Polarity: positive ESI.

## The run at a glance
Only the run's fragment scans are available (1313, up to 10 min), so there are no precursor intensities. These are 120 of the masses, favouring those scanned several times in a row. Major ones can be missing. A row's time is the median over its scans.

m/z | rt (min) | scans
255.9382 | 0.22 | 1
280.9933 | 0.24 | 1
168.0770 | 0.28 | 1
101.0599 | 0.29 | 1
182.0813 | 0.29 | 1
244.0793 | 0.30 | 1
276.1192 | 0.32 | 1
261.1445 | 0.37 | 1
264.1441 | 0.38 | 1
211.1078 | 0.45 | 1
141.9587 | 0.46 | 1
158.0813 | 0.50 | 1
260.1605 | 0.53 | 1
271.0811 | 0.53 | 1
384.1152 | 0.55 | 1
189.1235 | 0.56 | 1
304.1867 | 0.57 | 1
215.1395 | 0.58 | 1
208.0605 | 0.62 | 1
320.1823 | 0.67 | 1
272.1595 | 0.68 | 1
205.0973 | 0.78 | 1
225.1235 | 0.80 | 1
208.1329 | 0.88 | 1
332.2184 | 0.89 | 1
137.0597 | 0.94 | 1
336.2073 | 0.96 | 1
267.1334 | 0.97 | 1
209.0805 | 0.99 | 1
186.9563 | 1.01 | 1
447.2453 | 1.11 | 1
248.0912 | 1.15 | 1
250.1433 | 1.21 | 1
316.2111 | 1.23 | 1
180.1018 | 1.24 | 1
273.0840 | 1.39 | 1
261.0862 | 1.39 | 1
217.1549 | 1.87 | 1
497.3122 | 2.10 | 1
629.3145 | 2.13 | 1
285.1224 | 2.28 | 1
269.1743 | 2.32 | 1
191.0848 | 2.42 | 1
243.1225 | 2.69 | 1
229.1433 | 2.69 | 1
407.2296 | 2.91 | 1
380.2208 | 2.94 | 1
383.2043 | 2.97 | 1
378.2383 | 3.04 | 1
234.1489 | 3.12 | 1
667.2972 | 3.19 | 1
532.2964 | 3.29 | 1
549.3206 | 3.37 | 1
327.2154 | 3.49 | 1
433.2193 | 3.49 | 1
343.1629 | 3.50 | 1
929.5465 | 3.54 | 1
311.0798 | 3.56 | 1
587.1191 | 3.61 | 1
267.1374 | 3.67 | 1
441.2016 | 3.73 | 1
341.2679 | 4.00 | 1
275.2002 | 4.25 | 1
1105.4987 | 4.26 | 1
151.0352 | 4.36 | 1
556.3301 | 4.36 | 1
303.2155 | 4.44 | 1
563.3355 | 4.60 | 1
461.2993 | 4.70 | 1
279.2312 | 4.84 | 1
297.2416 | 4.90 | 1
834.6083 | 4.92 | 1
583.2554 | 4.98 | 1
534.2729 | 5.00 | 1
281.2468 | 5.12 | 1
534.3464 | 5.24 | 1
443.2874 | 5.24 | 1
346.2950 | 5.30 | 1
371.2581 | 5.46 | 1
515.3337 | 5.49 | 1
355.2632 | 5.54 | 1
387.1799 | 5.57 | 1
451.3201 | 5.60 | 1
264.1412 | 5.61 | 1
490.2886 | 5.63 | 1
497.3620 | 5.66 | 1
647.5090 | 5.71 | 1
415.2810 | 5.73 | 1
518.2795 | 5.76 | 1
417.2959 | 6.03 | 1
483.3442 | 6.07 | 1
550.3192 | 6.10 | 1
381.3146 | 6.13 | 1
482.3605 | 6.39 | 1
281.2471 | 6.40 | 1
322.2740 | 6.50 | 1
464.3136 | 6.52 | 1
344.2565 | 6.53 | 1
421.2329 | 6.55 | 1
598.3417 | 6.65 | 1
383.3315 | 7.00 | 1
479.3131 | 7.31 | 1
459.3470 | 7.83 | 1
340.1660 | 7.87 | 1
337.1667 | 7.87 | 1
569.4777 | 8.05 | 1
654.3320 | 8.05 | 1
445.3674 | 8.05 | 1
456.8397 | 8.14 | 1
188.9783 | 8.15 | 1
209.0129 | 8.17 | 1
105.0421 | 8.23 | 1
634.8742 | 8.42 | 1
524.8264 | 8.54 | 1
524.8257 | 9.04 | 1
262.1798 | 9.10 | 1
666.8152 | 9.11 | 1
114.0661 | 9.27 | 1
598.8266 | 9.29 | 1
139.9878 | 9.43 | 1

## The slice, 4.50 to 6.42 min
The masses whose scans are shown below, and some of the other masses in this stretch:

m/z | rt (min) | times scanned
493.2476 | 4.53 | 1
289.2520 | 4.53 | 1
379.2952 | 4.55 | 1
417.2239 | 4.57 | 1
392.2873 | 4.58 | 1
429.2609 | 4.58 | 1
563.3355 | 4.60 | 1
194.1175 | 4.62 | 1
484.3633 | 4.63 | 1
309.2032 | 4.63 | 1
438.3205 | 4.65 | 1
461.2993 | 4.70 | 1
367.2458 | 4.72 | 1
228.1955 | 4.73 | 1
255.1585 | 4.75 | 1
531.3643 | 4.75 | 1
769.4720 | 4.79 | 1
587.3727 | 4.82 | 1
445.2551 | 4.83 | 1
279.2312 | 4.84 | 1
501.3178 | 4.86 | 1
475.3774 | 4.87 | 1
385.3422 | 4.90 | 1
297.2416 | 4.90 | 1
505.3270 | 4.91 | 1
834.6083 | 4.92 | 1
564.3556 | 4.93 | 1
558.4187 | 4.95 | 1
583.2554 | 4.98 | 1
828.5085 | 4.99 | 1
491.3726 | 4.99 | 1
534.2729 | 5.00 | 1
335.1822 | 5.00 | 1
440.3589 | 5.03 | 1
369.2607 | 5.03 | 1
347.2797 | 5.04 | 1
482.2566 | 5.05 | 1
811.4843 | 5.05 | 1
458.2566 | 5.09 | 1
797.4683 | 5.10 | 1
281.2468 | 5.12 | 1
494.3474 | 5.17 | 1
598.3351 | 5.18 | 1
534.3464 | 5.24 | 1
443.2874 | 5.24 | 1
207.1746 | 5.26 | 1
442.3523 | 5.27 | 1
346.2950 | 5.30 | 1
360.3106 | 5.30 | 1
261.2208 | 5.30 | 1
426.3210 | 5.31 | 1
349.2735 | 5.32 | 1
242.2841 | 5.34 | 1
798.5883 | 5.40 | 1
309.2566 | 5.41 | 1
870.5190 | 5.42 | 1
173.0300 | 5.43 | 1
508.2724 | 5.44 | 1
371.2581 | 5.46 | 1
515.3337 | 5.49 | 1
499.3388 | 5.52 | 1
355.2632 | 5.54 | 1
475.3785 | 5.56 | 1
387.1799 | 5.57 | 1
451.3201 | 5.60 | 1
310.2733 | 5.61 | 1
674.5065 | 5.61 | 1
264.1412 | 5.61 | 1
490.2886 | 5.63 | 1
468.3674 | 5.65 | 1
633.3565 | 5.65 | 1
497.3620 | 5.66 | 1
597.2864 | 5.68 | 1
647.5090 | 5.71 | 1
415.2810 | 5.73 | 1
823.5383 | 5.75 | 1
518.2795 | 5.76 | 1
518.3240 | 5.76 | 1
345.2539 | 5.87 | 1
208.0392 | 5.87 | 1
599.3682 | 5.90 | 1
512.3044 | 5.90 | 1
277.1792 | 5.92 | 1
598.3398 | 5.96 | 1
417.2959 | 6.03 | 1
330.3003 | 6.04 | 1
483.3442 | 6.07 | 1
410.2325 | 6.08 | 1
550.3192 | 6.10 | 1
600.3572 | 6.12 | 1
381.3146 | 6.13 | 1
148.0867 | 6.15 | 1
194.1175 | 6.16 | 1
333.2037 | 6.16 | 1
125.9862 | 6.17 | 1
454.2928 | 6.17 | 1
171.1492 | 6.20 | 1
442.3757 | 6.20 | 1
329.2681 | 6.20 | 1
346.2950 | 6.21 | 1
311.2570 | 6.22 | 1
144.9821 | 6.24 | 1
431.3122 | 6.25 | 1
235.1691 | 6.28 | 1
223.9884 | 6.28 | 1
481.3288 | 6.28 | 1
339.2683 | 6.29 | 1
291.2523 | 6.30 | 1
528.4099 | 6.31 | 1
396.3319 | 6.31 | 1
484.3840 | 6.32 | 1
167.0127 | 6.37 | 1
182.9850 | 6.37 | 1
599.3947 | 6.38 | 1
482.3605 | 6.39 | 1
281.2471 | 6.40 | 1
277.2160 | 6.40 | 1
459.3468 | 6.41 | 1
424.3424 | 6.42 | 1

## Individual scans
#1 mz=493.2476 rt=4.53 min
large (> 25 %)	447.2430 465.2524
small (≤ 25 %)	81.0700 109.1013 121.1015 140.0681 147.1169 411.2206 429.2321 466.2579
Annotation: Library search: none. Ranked ion formulas (unconfirmed): C32H33N2O3+ 0.73. The first would be C32H32N2O3 as [M+H]+. If C32H33N2O3+: assigned ions: 465.2524 C31H33N2O2+, 447.2430 C31H31N2O+, 429.2321 C31H29N2+, 147.1169 C11H15+, 121.1015 C9H13+, 109.1013 C8H13+, 81.0700 C6H9+. Losses from the precursor: CO to 465.2524, CH2O2 to 447.2430, CH2O2 + H2O to 429.2321.

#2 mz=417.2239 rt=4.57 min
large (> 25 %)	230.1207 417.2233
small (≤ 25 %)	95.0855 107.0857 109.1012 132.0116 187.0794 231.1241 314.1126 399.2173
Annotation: Composition C22H34NaO6+; not identified further. This scan alone may not settle the call.

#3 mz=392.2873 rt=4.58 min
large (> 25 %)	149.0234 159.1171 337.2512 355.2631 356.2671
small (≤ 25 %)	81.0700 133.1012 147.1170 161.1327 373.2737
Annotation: [M+H-H2O]+ of C24H40O5; probably cholic acid, CC(CCC(=O)O)C1CCC2C3C(O)CC4CC(O)CCC4(C)C3CC(O)C12C or a near isomer. Likely class: Steroids and steroid derivatives. What was isolated is the M+1 isotope of that ion.

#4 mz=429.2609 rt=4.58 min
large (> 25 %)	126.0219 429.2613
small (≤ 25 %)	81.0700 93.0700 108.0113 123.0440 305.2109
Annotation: Tentative composition C24H38NaO5+.

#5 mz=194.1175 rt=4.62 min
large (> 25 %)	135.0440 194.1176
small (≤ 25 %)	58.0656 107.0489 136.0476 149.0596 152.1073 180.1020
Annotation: [M]+ of C11H16NO2; best candidate, uncertain: (4-carboxyphenyl)methyl-trimethylazanium, C[N+](C)(C)Cc1ccc(C(=O)O)cc1.
Peak formulas, by exact mass:
  58.0656: C3H8N+
  107.0489: C7H7O+ (C4H9NO lost)
  135.0440: C8H7O2+ (C3H9N lost)
  152.1073: C9H14NO+ (C2H2O lost)
  194.1176: C11H16NO2+ (precursor)
Structure candidates for C11H16NO2 [M]+, most likely first:
  (4-carboxyphenyl)methyl-trimethylazanium, C[N+](C)(C)Cc1ccc(C(=O)O)cc1 58%
  (3-carboxyphenyl)methyl-trimethylazanium, C[N+](C)(C)Cc1cccc(C(=O)O)c1 6%
  something else 36%

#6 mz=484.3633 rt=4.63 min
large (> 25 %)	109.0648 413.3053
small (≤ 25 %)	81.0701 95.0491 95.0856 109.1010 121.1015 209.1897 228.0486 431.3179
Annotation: [M+NH4]+ of C27H46O6; a weak lead is CCC1C(O)C2C(CC(O)C3(C)C(C(C)CC(CO)C(=O)O)CCC23)C2(C)CCC(O)CC12 or something close to it. Likely class: Steroids and steroid derivatives.
Peak formulas, by exact mass:
  81.0701: C6H9+
  95.0491: C6H7O+
  95.0856: C7H11+
  109.0648: C7H9O+
  109.1010: C8H13+
  121.1015: C9H13+
  209.1897: C14H25O+
  413.3053: C27H41O3+
  431.3179: C27H43O4+ (2 H2O + NH3 lost)
Structure candidates for C27H46O6 [M+NH4]+, most likely first:
  CCC1C(O)C2C(CC(O)C3(C)C(C(C)CC(CO)C(=O)O)CCC23)C2(C)CCC(O)CC12 33%
  something else 67%

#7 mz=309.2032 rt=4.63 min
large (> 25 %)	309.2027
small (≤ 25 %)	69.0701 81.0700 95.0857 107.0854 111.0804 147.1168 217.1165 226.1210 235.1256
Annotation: Tentative composition C16H30NaO4+. This scan alone may not settle the call.
Peak formulas, by exact mass:
  69.0701: C5H9+
  81.0700: C6H9+
  95.0857: C7H11+
  107.0854: C8H11+
  111.0804: C7H11O+
  147.1168: C11H15+
  309.2027: C16H30NaO4+ (precursor)

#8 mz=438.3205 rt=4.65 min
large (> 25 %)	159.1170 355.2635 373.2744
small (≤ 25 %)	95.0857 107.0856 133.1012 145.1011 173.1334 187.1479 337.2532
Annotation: Tentative composition C25H44NO5+.
Peak formulas, by exact mass:
  95.0857: C7H11+
  107.0856: C8H11+
  133.1012: C10H13+
  145.1011: C11H13+
  159.1170: C12H15+
  173.1334: C13H17+
  187.1479: C14H19+
  337.2532: C24H33O+
  355.2635: C24H35O2+
  373.2744: C24H37O3+

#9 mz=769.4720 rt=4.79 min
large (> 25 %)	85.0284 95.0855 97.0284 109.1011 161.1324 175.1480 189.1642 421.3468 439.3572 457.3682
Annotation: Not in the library, but it fragments like Cauloside C (CC1(C)CCC2(C(=O)O)CCC3(C)C(=CCC4C5(C)CCC(OC6OCC(O)C(O)C6OC6OC(CO)C(O)C(O)C6O)C(C)(CO)C5CCC43C)C2C1) offset by +2.0157 = +H2. That gives C41H68O13 ([M+H]+). The formula is firmer than the structure.
Peak formulas, by exact mass:
  85.0284: C4H5O2+
  95.0855: C7H11+
  97.0284: C5H5O2+
  109.1011: C8H13+
  161.1324: C12H17+
  175.1480: C13H19+
  189.1642: C14H21+
  439.3572: C30H47O2+
  457.3682: C30H49O3+

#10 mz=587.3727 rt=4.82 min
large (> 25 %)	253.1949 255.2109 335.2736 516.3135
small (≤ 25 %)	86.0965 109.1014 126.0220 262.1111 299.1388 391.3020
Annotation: Ion C30H55N2O7S+, likely [M+NH4]+ of C30H51NO7S; structure open.
Peak formulas, by exact mass:
  86.0965: C5H12N+
  109.1014: C8H13+
  126.0220: C2H8NO3S+
  253.1949: C19H25+
  255.2109: C19H27+
  262.1111: C11H20NO4S+
  299.1388: C17H19N2O3+
  335.2736: C17H39N2O2S+
  391.3020: C25H43OS+
  516.3135: C30H46NO4S+

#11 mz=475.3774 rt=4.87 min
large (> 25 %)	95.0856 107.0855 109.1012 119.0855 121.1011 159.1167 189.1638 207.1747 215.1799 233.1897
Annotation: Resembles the [M+H-H2O]+ spectrum of Protopanaxatriol (CC(C)=CCCC(C)(O)C1CCC2(C)C1C(O)CC1C3(C)CCC(O)C(C)(C)C3C(O)CC12C, m/z 459.3833); the precursor differs by +O. That gives C30H51O4+. Most simply an extra oxygen (hydroxylated or oxidized form), position undetermined. Treat the relationship as a lead only.
Peak formulas, by exact mass:
  95.0856: C7H11+
  107.0855: C8H11+
  109.1012: C8H13+
  119.0855: C9H11+
  121.1011: C9H13+
  159.1167: C12H15+
  189.1638: C14H21+
  207.1747: C14H23O+
  215.1799: C16H23+
  233.1897: C16H25O+

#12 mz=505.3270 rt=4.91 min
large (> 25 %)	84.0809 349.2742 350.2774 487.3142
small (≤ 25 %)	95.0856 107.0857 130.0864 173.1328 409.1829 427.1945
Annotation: Precursor ion composition C28H45N2O6+; no structure assigned.
Peak formulas, by exact mass:
  84.0809: C5H10N+
  95.0856: C7H11+
  107.0857: C8H11+
  130.0864: C6H12NO2+
  173.1328: C13H17+
  349.2742: C22H37O3+

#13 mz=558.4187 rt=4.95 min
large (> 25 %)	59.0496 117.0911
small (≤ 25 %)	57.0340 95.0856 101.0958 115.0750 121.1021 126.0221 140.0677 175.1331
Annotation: [M+NH4]+ of C27H56O10, probably PPG (9), CC(O)COC(C)COC(C)COC(C)COC(C)COC(C)COC(C)COC(C)COC(C)CO.
Peak formulas, by exact mass:
  57.0340: C3H5O+
  59.0496: C3H7O+
  117.0911: C6H13O2+
  175.1331: C9H19O3+
Structure candidates for C27H56O10 [M+NH4]+, most likely first:
  PPG (9), CC(O)COC(C)COC(C)COC(C)COC(C)COC(C)COC(C)COC(C)COC(C)CO 77%
  something else 23%

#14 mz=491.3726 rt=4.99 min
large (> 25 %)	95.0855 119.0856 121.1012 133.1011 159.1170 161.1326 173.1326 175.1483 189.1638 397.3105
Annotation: Level 3: related to the [M+H]+ ion of Protopanaxatriol, CC(C)=CCCC(C)(O)C1CCC2(C)C1C(O)CC1C3(C)CCC(O)C(C)(C)C3C(O)CC12C, with +O -H2 (+13.9793 Da). So [M+H]+ of C30H50O5. The link is tentative.
Peak formulas, by exact mass:
  95.0855: C7H11+
  119.0856: C9H11+
  121.1012: C9H13+
  133.1011: C10H13+
  159.1170: C12H15+
  161.1326: C12H17+
  173.1326: C13H17+
  175.1483: C13H19+
  189.1638: C14H21+

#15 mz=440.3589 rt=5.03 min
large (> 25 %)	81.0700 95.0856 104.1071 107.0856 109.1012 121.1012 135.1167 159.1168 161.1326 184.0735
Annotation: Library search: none. No confident formula. Low-mass fragments fit 161.1326 C12H17+, 159.1168 C12H15+, 135.1167 C10H15+, 121.1012 C9H13+, 109.1012 C8H13+, 107.0856 C8H11+, 104.1071 C5H14NO+, 95.0856 C7H11+, 81.0700 C6H9+. Commonly read as 104.1071 (choline), though other structures fit.

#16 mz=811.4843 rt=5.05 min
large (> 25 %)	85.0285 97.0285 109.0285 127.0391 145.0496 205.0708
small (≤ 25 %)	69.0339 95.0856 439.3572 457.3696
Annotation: Ion C43H71O14+, likely [M+H]+ of C43H70O14; structure open.
Peak formulas, by exact mass:
  69.0339: C4H5O+
  85.0285: C4H5O2+
  95.0856: C7H11+
  97.0285: C5H5O2+
  109.0285: C6H5O2+
  127.0391: C6H7O3+
  145.0496: C6H9O4+
  205.0708: C8H13O6+
  439.3572: C30H47O2+
  457.3696: C30H49O3+

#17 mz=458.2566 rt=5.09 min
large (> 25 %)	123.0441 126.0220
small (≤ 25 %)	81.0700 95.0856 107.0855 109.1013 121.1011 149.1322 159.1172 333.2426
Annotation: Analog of FA 20:3 amide of taurine; mass difference +43.9898, +CO2. So [M+H]+ of C23H39NO6S. Probably a carboxyl group added; the site is not known. The link is tentative.
Peak formulas, by exact mass:
  81.0700: C6H9+
  95.0856: C7H11+
  107.0855: C8H11+
  109.1013: C8H13+
  121.1011: C9H13+
  123.0441: C7H7O2+
  126.0220: C2H8NO3S+
  149.1322: C11H17+
  159.1172: C12H15+
  333.2426: C21H33O3+

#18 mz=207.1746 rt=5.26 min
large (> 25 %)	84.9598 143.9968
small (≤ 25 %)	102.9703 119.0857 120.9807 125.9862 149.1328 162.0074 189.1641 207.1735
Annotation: Tentative composition C14H23O+. This spectrum alone may not be enough to confirm it. Some main peaks are unassigned, so the spectrum may be mixed.

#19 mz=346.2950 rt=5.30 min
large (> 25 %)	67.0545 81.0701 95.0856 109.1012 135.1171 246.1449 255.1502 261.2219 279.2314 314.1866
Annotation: Ion C19H40NO4+, likely [M+NH4]+ of C19H36O4; structure open.
Peak formulas, by exact mass:
  67.0545: C5H7+
  81.0701: C6H9+
  95.0856: C7H11+
  109.1012: C8H13+
  135.1171: C10H15+
  261.2219: C18H29O+
  279.2314: C18H31O2+

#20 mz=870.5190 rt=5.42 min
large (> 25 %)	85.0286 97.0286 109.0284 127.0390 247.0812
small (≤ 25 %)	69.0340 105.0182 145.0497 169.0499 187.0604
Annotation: Ion C45H76NO15+, likely [M+NH4]+ of C45H72O15; structure open.
Peak formulas, by exact mass:
  69.0340: C4H5O+
  85.0286: C4H5O2+
  97.0286: C5H5O2+
  105.0182: C3H5O4+
  109.0284: C6H5O2+
  127.0390: C6H7O3+
  145.0497: C6H9O4+
  169.0499: C8H9O4+
  187.0604: C8H11O5+
  247.0812: C10H15O7+

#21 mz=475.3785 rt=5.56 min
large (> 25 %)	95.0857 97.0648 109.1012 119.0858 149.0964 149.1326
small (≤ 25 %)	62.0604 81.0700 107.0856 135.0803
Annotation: Ion C30H51O4+, likely [M+H]+ of C30H50O4; structure open.
Peak formulas, by exact mass:
  81.0700: C6H9+
  95.0857: C7H11+
  97.0648: C6H9O+
  107.0856: C8H11+
  109.1012: C8H13+
  119.0858: C9H11+
  135.0803: C9H11O+
  149.0964: C10H13O+
  149.1326: C11H17+
Structure candidates for C30H50O4 [M+H]+, most likely first:
  tetrahydroxysqualene, CC(=CCCC=C(C)CCC=C(C)CCC=C(CO)CO)CCC=C(C)CCC=C(CO)CO 24%
  CC(C)=CCCC(C)=CCCC(C)=CCCC=C(C)CCC=C(C)CCC=C(CO)C(O)(O)O 7%
  Soyasapogenol A, CC1(C)CC2C3=CCC4C5(C)CCC(O)C(C)(CO)C5CCC4(C)C3(C)CCC2(C)C(O)C1O 7%
  Inoterpene E, CC(C)(C=CCC(CO)C1CCC2(C)C3=C(CCC12C)C1(C)CCC(O)C(C)(C)C1CC3)OO 3%
  something else 59%

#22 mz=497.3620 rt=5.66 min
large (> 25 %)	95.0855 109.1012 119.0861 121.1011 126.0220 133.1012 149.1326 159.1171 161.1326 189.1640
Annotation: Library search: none. No confident formula. Low-mass fragments fit 161.1326 C12H17+, 159.1171 C12H15+, 149.1326 C11H17+, 133.1012 C10H13+, 121.1011 C9H13+, 119.0861 C9H11+, 109.1012 C8H13+, 95.0855 C7H11+.

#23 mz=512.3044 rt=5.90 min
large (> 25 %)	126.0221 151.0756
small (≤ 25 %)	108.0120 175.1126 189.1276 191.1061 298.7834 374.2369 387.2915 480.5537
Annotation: Ion C27H46NO6S+, likely [M+H]+ of C27H45NO6S; structure open.
Peak formulas, by exact mass:
  108.0120: C2H6NO2S+
  126.0221: C2H8NO3S+
  151.0756: C9H11O2+
  175.1126: C12H15O+
  189.1276: C13H17O+
  191.1061: C12H15O2+
  374.2369: C19H36NO4S+
Structure candidates for C27H45NO6S [M+H]+, most likely first:
  Cc1c(O)cc2c(c1C)OC(C)(CCCC(C)CCCC(C)CCC(=O)NCCS(=O)(=O)O)CC2 (in silico) 17%
  something else 83%

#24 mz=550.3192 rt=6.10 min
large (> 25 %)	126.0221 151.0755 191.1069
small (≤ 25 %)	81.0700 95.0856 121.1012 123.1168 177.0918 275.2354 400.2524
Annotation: Ion C30H48NO6S+, likely [M+H]+ of C30H47NO6S; structure open. Likely class: Prenol lipids.
Peak formulas, by exact mass:
  81.0700: C6H9+
  95.0856: C7H11+
  121.1012: C9H13+
  123.1168: C9H15+
  126.0221: C2H8NO3S+
  151.0755: C9H11O2+
  177.0918: C11H13O2+
  191.1069: C12H15O2+
  400.2524: C21H38NO4S+

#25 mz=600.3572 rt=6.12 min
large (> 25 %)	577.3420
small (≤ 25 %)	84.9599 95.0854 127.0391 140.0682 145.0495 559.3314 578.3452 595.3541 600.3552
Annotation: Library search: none. No confident formula. Low-mass fragments fit 127.0391 C6H7O3+, 95.0854 C7H11+.

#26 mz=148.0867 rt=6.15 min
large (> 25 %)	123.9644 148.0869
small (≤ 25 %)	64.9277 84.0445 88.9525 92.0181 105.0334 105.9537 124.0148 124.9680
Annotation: Tentative composition C8H10N3+. This scan alone may not settle the call. Some main peaks are unassigned, so the spectrum may be mixed.

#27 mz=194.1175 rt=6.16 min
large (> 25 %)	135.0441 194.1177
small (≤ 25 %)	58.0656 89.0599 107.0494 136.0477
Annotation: [M]+ of C11H16NO2; best candidate, uncertain: (4-carboxyphenyl)methyl-trimethylazanium, C[N+](C)(C)Cc1ccc(C(=O)O)cc1.
Peak formulas, by exact mass:
  58.0656: C3H8N+
  135.0441: C8H7O2+ (C3H9N lost)
  194.1177: C11H16NO2+ (precursor)
Structure candidates for C11H16NO2 [M]+, most likely first:
  (4-carboxyphenyl)methyl-trimethylazanium, C[N+](C)(C)Cc1ccc(C(=O)O)cc1 58%
  (3-carboxyphenyl)methyl-trimethylazanium, C[N+](C)(C)Cc1cccc(C(=O)O)c1 6%
  something else 36%

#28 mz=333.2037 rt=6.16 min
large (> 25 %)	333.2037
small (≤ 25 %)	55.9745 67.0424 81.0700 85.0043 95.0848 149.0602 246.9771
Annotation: Tentative composition C18H30NaO4+.
Peak formulas, by exact mass:
  81.0700: C6H9+
  95.0848: C7H11+
  149.0602: C9H9O2+
  333.2037: C18H30NaO4+ (precursor)
Structure candidates for C18H30O4 [M+Na]+, most likely first:
  4-hydroxy-6-(2-hydroxytridecyl)-pyran-2-one, CCCCCCCCCCCC(O)Cc1cc(O)cc(=O)o1 11%
  Hygrophorone C12, CCCCCCCCCCCCC(=O)C1(O)C(=O)C=CC1O 5%
  something else 84%

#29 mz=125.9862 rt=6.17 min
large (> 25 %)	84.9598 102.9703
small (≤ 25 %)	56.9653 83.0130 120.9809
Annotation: Likely calcium adduct ion: CaC3H4NO2+.

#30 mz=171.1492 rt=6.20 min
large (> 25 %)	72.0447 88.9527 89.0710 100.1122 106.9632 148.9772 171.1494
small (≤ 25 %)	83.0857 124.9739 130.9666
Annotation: Ion C9H19N2O+, likely [M+H]+ of C9H18N2O; structure open.

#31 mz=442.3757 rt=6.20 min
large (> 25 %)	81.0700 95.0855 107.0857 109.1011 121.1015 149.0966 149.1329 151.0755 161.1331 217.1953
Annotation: Tentative composition C30H49O2+. What was isolated is the M+1 isotope of that ion.

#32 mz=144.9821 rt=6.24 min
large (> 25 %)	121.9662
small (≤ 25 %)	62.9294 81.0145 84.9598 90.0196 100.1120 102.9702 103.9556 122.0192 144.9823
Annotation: Likely inorganic or metal-containing ion.

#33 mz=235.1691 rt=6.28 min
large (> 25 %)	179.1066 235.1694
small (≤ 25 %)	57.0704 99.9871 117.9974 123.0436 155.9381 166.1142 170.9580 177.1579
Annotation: [M+H]+ of C15H22O2; best candidate, uncertain: 3,5-Ditert-butyl-4-hydroxybenzaldehyde, CC(C)(C)c1cc(C=O)cc(C(C)(C)C)c1O. This scan alone may not settle the call.
Peak formulas, by exact mass:
  57.0704: C4H9+
  123.0436: C7H7O2+
  179.1066: C11H15O2+ (C4H8 lost)
  235.1694: C15H23O2+ (precursor)
Structure candidates for C15H22O2 [M+H]+, most likely first:
  3,5-Ditert-butyl-4-hydroxybenzaldehyde, CC(C)(C)c1cc(C=O)cc(C(C)(C)C)c1O 65%
  3,5-Di-tert-butylsalicylaldehyde, CC(C)(C)c1cc(C=O)c(O)c(C(C)(C)C)c1 17%
  3,5-Di-tert-butylbenzoic acid, CC(C)(C)c1cc(C(=O)O)cc(C(C)(C)C)c1 3%
  something else 15%

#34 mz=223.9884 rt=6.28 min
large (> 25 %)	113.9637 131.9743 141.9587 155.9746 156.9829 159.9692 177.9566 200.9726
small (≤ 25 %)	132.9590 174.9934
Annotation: Likely inorganic or metal-containing ion.

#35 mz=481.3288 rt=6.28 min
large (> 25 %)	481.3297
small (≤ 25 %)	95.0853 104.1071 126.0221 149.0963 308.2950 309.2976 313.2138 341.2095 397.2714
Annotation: Tentative composition C29H46NaO4+. Another ion of the same compound would help confirm this.
Peak formulas, by exact mass:
  95.0853: C7H11+
  149.0963: C10H13O+
  313.2138: C19H30NaO2+
  397.2714: C24H38NaO3+ (C5H8O lost)
  481.3297: C29H46NaO4+ (precursor)

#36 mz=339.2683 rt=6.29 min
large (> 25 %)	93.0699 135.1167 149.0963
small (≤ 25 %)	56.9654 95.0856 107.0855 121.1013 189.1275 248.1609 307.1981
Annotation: Tentative composition C24H35O+. Another ion of the same compound would help confirm this.
Peak formulas, by exact mass:
  93.0699: C7H9+
  95.0856: C7H11+
  107.0855: C8H11+
  121.1013: C9H13+
  135.1167: C10H15+
  149.0963: C10H13O+
  189.1275: C13H17O+

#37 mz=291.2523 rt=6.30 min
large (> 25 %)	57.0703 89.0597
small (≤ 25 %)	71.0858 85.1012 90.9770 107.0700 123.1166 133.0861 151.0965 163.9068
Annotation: [M+H]+ of C16H34O4; a weak lead is 2-[2-(2-decoxyethoxy)ethoxy]ethanol, CCCCCCCCCCOCCOCCOCCO or something close to it. Likely class: Organooxygen compounds.
Peak formulas, by exact mass:
  57.0703: C4H9+
  71.0858: C5H11+
  85.1012: C6H13+
  151.0965: C6H15O4+

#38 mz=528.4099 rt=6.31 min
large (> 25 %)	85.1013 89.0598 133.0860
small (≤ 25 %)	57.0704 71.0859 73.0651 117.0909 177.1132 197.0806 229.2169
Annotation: [M+NH4]+ of C26H54O9; probably CCCCCCCCCCOCCOCCOCCOCCOCCOCCOCCOCCO or a near isomer.
Peak formulas, by exact mass:
  57.0704: C4H9+
  71.0859: C5H11+
  73.0651: C4H9O+
  85.1013: C6H13+
  89.0598: C4H9O2+
  117.0909: C6H13O2+
  133.0860: C6H13O3+
  177.1132: C8H17O4+
  229.2169: C14H29O2+

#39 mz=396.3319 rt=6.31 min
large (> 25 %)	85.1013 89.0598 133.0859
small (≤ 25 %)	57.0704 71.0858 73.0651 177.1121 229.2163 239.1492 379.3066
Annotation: [M+NH4]+ of C20H42O6; a weak lead is 2-[2-[2-[2-(2-decoxyethoxy)ethoxy]ethoxy]ethoxy]ethanol, CCCCCCCCCCOCCOCCOCCOCCOCCO or something close to it. Likely class: Organooxygen compounds.
Peak formulas, by exact mass:
  57.0704: C4H9+
  71.0858: C5H11+
  73.0651: C4H9O+
  85.1013: C6H13+
  89.0598: C4H9O2+
  133.0859: C6H13O3+
  177.1121: C8H17O4+
  239.1492: C10H23O6+
  379.3066: C20H43O6+ (NH3 lost)

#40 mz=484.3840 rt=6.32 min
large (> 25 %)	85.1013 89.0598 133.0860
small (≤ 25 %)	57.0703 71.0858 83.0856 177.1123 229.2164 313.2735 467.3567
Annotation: [M+NH4]+ of C24H50O8; a weak lead is CCCCCCCCCCOCCOCCOCCOCCOCCOCCOCCO or something close to it.
Peak formulas, by exact mass:
  57.0703: C4H9+
  71.0858: C5H11+
  83.0856: C6H11+
  85.1013: C6H13+
  89.0598: C4H9O2+
  133.0860: C6H13O3+
  177.1123: C8H17O4+
  467.3567: C24H51O8+ (NH3 lost)

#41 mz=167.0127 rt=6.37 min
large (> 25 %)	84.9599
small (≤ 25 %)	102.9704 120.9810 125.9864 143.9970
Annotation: Likely inorganic or metal-containing ion.

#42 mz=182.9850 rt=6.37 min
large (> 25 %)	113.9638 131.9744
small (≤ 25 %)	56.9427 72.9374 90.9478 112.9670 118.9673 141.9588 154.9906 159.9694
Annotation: Likely inorganic or metal-containing ion.

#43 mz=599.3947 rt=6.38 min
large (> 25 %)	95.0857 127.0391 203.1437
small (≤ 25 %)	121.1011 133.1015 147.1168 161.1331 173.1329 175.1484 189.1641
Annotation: Ion C36H55O7+, likely [M+H]+ of C36H54O7; structure open.
Peak formulas, by exact mass:
  95.0857: C7H11+
  121.1011: C9H13+
  127.0391: C6H7O3+
  133.1015: C10H13+
  147.1168: C11H15+
  161.1331: C12H17+
  173.1329: C13H17+
  175.1484: C13H19+
  189.1641: C14H21+
  203.1437: C14H19O+

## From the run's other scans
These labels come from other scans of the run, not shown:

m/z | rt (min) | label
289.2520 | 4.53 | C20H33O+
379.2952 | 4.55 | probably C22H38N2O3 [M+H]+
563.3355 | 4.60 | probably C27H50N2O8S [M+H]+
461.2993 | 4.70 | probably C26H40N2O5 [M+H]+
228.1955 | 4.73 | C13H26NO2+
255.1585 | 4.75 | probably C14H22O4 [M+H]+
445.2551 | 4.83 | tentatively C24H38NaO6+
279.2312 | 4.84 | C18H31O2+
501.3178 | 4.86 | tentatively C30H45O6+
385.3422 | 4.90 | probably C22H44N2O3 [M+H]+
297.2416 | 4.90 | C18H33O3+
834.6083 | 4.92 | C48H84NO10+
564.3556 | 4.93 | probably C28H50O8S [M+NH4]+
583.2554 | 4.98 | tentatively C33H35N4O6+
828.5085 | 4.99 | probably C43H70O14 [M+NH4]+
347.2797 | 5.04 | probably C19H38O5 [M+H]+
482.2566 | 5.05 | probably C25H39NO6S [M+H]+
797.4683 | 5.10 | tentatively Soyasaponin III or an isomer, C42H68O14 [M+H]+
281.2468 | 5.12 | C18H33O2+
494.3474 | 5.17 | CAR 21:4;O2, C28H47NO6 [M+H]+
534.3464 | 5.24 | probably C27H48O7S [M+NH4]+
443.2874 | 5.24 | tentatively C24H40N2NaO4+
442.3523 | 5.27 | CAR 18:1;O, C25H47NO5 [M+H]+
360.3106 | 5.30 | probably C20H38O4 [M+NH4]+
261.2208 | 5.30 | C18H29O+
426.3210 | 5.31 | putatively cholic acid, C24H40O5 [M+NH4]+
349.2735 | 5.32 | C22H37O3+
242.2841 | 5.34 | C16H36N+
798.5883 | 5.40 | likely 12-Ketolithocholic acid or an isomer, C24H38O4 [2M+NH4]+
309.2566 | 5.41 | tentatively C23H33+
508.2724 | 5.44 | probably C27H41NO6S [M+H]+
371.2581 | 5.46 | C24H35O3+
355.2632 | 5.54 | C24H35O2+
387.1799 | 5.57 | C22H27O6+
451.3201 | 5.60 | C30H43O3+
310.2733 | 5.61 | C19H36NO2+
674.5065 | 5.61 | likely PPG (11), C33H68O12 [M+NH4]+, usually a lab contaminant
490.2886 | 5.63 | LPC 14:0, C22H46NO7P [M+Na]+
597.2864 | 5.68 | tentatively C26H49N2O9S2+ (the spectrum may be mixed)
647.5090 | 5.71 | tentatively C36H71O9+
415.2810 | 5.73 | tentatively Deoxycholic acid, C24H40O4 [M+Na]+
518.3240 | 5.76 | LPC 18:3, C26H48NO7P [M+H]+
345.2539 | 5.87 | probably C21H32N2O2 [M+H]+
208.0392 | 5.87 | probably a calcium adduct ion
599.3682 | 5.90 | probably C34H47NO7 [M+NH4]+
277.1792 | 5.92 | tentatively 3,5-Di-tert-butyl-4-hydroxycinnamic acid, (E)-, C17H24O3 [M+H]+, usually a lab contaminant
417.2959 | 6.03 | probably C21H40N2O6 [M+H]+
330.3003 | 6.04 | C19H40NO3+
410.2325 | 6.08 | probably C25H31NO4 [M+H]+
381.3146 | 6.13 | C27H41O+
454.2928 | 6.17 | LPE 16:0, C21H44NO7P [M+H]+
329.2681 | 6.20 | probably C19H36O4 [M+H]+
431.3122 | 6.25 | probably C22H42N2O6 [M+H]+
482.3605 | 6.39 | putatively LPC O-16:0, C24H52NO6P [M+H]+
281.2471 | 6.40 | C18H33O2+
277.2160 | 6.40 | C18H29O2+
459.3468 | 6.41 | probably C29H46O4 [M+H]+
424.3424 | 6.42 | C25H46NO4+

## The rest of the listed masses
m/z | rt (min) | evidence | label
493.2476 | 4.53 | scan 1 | unlabelled
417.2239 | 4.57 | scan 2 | probably C22H34NaO6+
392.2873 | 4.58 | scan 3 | perhaps an isotope peak of C24H39O4+
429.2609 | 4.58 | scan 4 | tentatively C24H38NaO5+
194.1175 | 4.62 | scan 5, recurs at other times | tentatively (4-carboxyphenyl)methyl-trimethylazanium, C11H16NO2 [M]+, usually a lab contaminant (perhaps background, or a peak's tail)
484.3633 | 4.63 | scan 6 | tentatively CCC1C(O)C2C(CC(O)C3(C)C(C(C)CC(CO)C(=O)O)CCC23)C2(C)CCC(O)CC12 or an isomer, C27H46O6 [M+NH4]+
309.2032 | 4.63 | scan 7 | tentatively C16H30NaO4+
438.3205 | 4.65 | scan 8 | tentatively C25H44NO5+
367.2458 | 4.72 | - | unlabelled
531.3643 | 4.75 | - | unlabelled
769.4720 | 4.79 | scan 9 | probably C41H68O13 [M+H]+
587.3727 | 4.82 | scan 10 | probably C30H51NO7S [M+NH4]+
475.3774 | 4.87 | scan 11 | C30H51O4+
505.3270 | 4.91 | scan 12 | C28H45N2O6+
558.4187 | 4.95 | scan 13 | likely PPG (9), C27H56O10 [M+NH4]+, usually a lab contaminant
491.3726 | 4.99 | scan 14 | probably C30H50O5 [M+H]+
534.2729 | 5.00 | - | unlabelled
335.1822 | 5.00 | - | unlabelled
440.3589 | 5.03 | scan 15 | unlabelled
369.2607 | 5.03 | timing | probably [M+Na]+ of the molecule that gives 347.2797 (C19H38O5)
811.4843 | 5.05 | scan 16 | probably C43H70O14 [M+H]+
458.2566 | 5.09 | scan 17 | probably C23H39NO6S [M+H]+
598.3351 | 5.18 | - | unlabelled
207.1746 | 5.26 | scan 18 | tentatively C14H23O+ (the spectrum may be mixed)
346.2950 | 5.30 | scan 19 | probably C19H36O4 [M+NH4]+
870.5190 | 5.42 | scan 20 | probably C45H72O15 [M+NH4]+
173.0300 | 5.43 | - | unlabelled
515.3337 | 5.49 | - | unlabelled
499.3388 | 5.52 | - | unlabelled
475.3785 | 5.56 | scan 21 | probably C30H50O4 [M+H]+
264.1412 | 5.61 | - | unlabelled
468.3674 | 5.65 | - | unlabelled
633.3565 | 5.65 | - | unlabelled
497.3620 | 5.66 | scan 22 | unlabelled
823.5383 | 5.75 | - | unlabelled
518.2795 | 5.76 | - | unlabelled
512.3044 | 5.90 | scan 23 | probably C27H45NO6S [M+H]+
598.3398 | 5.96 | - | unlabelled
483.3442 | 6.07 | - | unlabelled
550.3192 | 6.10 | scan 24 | probably C30H47NO6S [M+H]+
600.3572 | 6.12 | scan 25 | unlabelled
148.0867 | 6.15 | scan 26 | tentatively C8H10N3+ (the spectrum may be mixed)
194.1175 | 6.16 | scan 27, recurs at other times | tentatively (4-carboxyphenyl)methyl-trimethylazanium, C11H16NO2 [M]+, usually a lab contaminant (perhaps background, or a peak's tail)
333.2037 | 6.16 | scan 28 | tentatively C18H30NaO4+
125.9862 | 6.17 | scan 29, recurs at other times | probably a calcium adduct ion (perhaps background, or a peak's tail)
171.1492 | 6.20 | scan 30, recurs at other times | probably C9H18N2O [M+H]+ (perhaps background, or a peak's tail)
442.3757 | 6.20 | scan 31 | perhaps an isotope peak of C30H49O2+
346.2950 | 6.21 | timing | probably [M+NH4]+ of the molecule that gives 329.2681 (C19H36O4)
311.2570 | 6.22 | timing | probably [M+H-H2O]+ of the molecule that gives 329.2681 (C19H36O4)
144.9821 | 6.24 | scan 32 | probably an inorganic or metal-containing ion
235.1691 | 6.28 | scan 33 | tentatively 3,5-Ditert-butyl-4-hydroxybenzaldehyde, C15H22O2 [M+H]+, usually a lab contaminant
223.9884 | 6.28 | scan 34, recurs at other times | probably an inorganic or metal-containing ion (perhaps background, or a peak's tail)
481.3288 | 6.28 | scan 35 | tentatively C29H46NaO4+
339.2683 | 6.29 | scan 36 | tentatively C24H35O+
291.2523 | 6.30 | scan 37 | tentatively 2-[2-(2-decoxyethoxy)ethoxy]ethanol or an isomer, C16H34O4 [M+H]+, usually a lab contaminant
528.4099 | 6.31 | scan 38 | likely CCCCCCCCCCOCCOCCOCCOCCOCCOCCOCCOCCO or an isomer, C26H54O9 [M+NH4]+, usually a lab contaminant
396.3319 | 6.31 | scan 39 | tentatively 2-[2-[2-[2-(2-decoxyethoxy)ethoxy]ethoxy]ethoxy]ethanol or an isomer, C20H42O6 [M+NH4]+, usually a lab contaminant
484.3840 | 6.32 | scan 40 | tentatively CCCCCCCCCCOCCOCCOCCOCCOCCOCCOCCO or an isomer, C24H50O8 [M+NH4]+, usually a lab contaminant
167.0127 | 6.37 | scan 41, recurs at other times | probably an inorganic or metal-containing ion (perhaps background, or a peak's tail)
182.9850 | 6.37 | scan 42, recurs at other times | probably an inorganic or metal-containing ion (perhaps background, or a peak's tail)
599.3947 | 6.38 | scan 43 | probably C36H54O7 [M+H]+

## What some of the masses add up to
- At 5.04 min, 2 masses probably come from one molecule, C19H38O5: 347.2797 [M+H]+ and 369.2607 [M+Na]+.
- At 6.20 min, 3 masses probably come from one molecule, C19H36O4: 329.2681 [M+H]+, 346.2950 [M+NH4]+ and 311.2570 [M+H-H2O]+.